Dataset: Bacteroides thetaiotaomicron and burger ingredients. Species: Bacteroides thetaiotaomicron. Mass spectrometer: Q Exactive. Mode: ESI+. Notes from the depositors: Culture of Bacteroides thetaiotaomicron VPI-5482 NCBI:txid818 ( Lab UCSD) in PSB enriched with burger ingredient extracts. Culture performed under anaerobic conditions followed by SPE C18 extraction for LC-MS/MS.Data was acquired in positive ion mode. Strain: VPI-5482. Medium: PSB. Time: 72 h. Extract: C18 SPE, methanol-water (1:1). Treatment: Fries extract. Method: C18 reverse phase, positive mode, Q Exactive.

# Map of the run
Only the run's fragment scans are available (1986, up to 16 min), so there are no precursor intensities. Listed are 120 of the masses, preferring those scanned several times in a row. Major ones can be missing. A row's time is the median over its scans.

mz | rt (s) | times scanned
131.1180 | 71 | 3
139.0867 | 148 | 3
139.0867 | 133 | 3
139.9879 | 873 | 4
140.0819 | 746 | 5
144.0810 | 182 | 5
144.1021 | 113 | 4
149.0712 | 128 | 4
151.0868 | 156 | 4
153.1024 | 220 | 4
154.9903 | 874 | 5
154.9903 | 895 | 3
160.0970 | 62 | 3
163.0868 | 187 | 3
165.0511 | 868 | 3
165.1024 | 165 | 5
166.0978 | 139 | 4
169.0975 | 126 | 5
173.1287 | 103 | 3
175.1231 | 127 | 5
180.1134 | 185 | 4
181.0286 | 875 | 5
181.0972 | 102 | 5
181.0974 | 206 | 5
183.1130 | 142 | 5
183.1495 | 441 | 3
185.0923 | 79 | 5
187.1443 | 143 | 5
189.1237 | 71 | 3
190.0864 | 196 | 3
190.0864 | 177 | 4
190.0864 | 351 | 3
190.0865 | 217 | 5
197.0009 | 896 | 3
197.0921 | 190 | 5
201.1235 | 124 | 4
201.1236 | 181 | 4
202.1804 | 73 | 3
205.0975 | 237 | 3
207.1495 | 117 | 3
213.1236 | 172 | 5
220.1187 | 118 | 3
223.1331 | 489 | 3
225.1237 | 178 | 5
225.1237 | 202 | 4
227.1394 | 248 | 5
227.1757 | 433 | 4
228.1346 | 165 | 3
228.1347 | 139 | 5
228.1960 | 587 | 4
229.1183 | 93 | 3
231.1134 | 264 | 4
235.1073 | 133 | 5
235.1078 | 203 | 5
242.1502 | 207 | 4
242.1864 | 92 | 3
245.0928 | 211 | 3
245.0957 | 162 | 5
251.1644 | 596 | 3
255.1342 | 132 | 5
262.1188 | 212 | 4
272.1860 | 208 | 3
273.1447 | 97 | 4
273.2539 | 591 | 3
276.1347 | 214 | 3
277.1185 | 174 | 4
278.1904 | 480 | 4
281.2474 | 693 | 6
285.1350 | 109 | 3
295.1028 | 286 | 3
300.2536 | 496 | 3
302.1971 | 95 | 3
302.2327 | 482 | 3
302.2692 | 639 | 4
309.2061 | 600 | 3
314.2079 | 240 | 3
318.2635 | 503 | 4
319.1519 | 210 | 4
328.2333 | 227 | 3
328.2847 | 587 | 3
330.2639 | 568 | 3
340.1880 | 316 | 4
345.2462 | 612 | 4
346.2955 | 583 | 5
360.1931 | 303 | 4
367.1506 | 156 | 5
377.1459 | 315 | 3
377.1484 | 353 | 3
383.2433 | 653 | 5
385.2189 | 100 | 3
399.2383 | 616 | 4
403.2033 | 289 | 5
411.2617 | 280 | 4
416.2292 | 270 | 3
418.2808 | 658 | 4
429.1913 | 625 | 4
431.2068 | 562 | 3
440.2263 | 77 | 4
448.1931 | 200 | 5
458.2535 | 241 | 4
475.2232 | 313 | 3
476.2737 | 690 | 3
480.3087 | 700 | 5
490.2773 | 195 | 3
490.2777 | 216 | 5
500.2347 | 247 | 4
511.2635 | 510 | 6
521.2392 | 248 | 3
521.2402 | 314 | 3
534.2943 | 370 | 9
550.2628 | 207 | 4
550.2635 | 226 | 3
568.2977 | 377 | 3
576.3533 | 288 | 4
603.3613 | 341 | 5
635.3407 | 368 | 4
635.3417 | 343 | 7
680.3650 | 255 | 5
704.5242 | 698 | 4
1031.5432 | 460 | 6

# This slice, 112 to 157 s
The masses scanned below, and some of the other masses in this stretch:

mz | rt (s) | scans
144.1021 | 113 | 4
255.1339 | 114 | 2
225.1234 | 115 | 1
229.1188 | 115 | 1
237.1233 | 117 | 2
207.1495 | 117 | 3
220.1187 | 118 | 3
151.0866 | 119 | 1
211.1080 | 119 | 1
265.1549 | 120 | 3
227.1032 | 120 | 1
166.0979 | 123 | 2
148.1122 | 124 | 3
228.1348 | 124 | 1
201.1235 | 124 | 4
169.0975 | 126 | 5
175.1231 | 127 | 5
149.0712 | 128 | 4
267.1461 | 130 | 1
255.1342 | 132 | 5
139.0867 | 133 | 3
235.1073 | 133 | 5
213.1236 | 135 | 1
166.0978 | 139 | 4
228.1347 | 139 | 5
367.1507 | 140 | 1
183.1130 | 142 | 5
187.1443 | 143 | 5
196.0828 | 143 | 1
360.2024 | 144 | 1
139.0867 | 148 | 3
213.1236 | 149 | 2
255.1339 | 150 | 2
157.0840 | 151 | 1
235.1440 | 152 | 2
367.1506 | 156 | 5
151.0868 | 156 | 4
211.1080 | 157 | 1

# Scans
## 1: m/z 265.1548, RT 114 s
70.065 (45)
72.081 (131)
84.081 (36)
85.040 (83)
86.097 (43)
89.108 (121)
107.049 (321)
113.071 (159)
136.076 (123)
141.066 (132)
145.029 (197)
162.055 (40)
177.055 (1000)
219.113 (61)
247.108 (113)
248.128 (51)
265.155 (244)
Assigned product ions: 177.055 C10H9O3+, 145.029 C9H5O2+, 107.049 C7H7O+. Composition C14H21N2O3+; not identified further. (p = 1.00) Likely class: Cinnamic acids and derivatives.

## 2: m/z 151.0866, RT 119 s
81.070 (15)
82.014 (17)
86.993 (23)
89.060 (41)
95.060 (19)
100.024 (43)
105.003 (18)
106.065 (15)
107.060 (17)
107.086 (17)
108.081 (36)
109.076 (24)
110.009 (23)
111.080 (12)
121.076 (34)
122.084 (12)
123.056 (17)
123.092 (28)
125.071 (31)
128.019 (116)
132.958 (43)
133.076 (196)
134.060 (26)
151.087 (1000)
Composition C8H11N2O+; not identified further. May be an in-source fragment. (p = 0.96)

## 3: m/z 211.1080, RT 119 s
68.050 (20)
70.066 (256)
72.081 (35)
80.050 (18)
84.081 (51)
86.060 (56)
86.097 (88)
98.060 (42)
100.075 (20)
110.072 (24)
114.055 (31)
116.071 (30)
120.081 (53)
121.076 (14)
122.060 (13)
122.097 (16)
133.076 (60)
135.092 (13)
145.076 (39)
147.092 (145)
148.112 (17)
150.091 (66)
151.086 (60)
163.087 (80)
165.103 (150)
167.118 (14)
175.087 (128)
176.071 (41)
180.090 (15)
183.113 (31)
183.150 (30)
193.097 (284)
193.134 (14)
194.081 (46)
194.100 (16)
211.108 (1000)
Peaks explained: 193.097 C10H13N2O2+, 175.087 C10H11N2O+, 165.103 C9H13N2O+, 147.092 C9H11N2+, 86.097 C5H12N+, 70.066 C4H8N+. Likely formula C10H14N2O3 ([M+H]+, ion C10H15N2O3+). (p = 0.82).
Candidates for C10H14N2O3 [M+H]+, with the chance of each: 0.18 Pelopurin A, O=C1C2CCCN2C(=O)C2(O)CCCN12; 0.10 Cyclic-Pro-hyp, O=C1C2CC(O)CN2C(=O)C2CCCN12; 0.72 something else

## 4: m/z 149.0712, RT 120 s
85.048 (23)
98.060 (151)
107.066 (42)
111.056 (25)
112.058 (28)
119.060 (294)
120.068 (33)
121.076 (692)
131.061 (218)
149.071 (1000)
Composition C8H9N2O+; not identified further. (p = 0.99)

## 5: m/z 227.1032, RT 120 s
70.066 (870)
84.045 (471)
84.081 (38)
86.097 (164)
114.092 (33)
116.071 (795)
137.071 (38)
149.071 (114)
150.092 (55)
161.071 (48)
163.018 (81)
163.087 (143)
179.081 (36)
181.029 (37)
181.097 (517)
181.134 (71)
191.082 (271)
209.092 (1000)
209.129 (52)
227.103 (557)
C10H14N2O4, [M+H]+: PyroGlu-Pro or an isomer (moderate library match). O=C1CCC(C(=O)N2CCCC2C(=O)O)N1. (Carboxylic acids and derivatives)

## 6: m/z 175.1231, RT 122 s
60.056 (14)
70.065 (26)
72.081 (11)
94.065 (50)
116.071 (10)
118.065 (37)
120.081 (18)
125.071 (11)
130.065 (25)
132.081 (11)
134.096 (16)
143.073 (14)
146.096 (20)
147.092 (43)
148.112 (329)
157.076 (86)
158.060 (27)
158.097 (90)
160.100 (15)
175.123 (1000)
Composition C11H15N2+; not identified further. May be an in-source fragment. (p = 0.97)

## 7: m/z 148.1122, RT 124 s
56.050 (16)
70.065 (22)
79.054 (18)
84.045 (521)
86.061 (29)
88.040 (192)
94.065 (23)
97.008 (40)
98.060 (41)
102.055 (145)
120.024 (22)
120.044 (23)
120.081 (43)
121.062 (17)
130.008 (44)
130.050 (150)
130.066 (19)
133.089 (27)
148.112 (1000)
Composition C10H14N+; not identified further. May be an in-source fragment.

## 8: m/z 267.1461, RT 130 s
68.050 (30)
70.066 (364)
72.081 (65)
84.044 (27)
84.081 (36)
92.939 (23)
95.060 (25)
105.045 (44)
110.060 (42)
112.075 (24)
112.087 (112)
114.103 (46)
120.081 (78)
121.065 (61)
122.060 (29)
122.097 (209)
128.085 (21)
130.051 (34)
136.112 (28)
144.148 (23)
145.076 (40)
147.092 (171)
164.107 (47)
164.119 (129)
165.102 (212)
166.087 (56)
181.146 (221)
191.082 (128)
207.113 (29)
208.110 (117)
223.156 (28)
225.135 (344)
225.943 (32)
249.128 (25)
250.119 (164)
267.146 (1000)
Neutral losses: NH3 to 250.119, C2H2O to 225.135, C3H2O3 to 181.146. Tentative formulas, best first: C12H19N4O3+ 0.88. Top candidate: [M+H]+ of C12H18N4O3. If C12H19N4O3+: peaks explained: 225.135 C10H17N4O2+, 181.146 C9H17N4+, 165.102 C9H13N2O+, 147.092 C9H11N2+, 122.097 C8H12N+, 70.066 C4H8N+. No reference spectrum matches.

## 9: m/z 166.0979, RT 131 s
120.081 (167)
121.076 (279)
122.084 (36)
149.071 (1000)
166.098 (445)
Assigned ions: 149.071 C8H9N2O+, 121.076 C7H9N2+. Likely formula C8H11N3O ([M+H]+, ion C8H12N3O+). (p = 0.93)

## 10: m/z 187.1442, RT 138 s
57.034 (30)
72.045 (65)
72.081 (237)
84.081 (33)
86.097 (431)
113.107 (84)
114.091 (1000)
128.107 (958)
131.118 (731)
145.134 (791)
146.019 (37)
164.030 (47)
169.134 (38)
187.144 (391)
Likely formula C9H18N2O2 ([M+H]+, ion C9H19N2O2+). (p = 0.98).
Candidates for C9H18N2O2 [M+H]+, with the chance of each: 0.23 N-(4-acetamidobutyl)propanamide, CCC(=O)NCCCCNC(C)=O (in silico); 0.77 something else

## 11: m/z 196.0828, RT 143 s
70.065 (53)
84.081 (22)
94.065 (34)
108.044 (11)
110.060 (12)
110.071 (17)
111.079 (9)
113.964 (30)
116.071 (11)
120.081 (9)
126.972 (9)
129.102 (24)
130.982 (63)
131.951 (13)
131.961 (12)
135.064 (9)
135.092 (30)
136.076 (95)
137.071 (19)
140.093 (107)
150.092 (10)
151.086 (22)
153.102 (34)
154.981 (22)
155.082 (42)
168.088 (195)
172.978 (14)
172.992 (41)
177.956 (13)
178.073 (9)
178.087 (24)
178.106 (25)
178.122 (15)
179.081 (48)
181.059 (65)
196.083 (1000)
Neutral losses: CO to 168.088. Fragments with one fitting formula: 168.088 C6H10N5O+, 155.082 C7H11N2O2+, 140.093 C5H10N5+, 136.076 C8H10NO+, 94.065 C6H8N+. No confident formula. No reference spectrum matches.

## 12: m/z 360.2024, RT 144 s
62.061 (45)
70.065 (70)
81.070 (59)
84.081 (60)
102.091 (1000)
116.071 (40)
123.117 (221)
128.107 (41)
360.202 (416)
Composition C17H30NO7+; not identified further. (p = 0.97)

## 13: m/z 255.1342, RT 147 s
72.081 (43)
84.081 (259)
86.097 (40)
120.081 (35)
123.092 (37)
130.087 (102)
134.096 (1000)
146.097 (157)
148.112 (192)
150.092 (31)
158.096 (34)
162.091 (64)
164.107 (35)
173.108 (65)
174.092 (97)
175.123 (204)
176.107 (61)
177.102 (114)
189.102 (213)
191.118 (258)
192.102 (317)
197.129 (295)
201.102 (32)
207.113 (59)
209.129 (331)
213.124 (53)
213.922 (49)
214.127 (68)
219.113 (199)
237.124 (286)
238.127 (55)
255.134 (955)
Likely formula C12H18N2O4 ([M+H]+, ion C12H19N2O4+). (p = 0.95).
Candidates for C12H18N2O4 [M+H]+, with the chance of each: 0.09 pyrraline, NC(CCCCn1c(C=O)ccc1CO)C(=O)O; 0.05 NC(CCCCn1cccc1C(=O)CO)C(=O)O (in silico); 0.86 something else

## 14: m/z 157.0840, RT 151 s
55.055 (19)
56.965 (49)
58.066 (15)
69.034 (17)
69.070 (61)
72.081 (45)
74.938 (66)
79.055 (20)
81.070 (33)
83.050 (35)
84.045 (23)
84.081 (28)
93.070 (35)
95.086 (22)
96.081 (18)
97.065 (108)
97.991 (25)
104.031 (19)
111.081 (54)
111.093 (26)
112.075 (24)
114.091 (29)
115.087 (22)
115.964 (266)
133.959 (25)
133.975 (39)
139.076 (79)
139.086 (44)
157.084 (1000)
Fragments with one fitting formula: 115.087 C5H11N2O+, 84.081 C5H10N+, 84.045 C4H6NO+, 83.050 C5H7O+. No confident formula. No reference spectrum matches.

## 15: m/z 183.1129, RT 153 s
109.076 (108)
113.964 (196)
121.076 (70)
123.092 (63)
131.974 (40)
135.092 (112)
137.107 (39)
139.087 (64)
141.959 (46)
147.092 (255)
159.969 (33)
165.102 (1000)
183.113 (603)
Composition C9H15N2O2+; not identified further. (p = 0.98)

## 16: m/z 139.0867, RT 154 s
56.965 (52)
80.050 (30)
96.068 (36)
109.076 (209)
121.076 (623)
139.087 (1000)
Assigned ions: 121.076 C7H9N2+, 109.076 C6H9N2+, 80.050 C5H6N+. Composition C7H11N2O+; not identified further. (p = 1.00)

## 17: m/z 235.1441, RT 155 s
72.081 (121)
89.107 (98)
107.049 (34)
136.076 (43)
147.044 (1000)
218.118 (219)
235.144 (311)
Neutral losses: NH3 to 218.118. [M+H]+ of C13H18N2O2, probably Coumaroyl putrescin, NCCCCNC(=O)C=Cc1ccc(O)cc1. (p = 0.89). Likely class: Cinnamic acids and derivatives.
Candidates for C13H18N2O2 [M+H]+, with the chance of each: 0.89 Coumaroyl putrescin, NCCCCNC(=O)C=Cc1ccc(O)cc1; 0.11 something else

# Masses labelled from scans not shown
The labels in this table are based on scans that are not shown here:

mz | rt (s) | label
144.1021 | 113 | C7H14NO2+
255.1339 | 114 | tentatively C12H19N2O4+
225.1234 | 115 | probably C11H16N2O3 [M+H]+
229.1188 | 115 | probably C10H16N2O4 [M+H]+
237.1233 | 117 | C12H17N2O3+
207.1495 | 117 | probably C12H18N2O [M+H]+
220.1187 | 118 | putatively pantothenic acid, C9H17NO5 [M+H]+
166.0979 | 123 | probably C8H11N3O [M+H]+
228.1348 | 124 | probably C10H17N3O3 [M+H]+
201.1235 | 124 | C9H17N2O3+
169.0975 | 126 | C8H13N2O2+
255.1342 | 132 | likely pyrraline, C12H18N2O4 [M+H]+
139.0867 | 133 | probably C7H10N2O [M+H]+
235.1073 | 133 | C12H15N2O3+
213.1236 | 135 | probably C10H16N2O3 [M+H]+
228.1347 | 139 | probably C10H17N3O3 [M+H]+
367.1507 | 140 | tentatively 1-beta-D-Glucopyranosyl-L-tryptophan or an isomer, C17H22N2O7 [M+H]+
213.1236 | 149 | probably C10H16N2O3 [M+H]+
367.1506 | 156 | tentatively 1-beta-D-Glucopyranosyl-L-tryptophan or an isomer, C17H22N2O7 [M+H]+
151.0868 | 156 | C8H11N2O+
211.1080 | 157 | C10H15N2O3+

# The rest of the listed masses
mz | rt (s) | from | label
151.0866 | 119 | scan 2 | C8H11N2O+
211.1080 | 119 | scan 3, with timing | probably [M+H-NH3]+ of the molecule that gives 228.1348 (C10H17N3O3)
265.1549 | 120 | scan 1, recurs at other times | C14H21N2O3+ (perhaps background, or a peak's tail)
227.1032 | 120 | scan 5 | tentatively PyroGlu-Pro or an isomer, C10H14N2O4 [M+H]+
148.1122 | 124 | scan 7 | probably C10H14N+
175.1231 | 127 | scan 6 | C11H15N2+
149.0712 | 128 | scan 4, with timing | probably [M+H-NH3]+ of the molecule that gives 166.0979 (C8H11N3O)
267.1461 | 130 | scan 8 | unassigned
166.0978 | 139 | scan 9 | probably C8H11N3O [M+H]+
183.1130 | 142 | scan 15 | C9H15N2O2+
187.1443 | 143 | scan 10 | probably C9H18N2O2 [M+H]+
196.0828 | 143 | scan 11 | unassigned
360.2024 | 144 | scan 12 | C17H30NO7+
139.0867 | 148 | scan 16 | C7H11N2O+
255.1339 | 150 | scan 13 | probably C12H18N2O4 [M+H]+
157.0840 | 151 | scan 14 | unassigned
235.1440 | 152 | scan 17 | likely Coumaroyl putrescin, C13H18N2O2 [M+H]+

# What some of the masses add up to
- At 123 s, 2 masses probably come from one molecule, C8H11N3O: 166.0979 [M+H]+ and 149.0712 [M+H-NH3]+.
- At 124 s, 2 masses probably come from one molecule, C10H17N3O3: 228.1348 [M+H]+ and 211.1080 [M+H-NH3]+.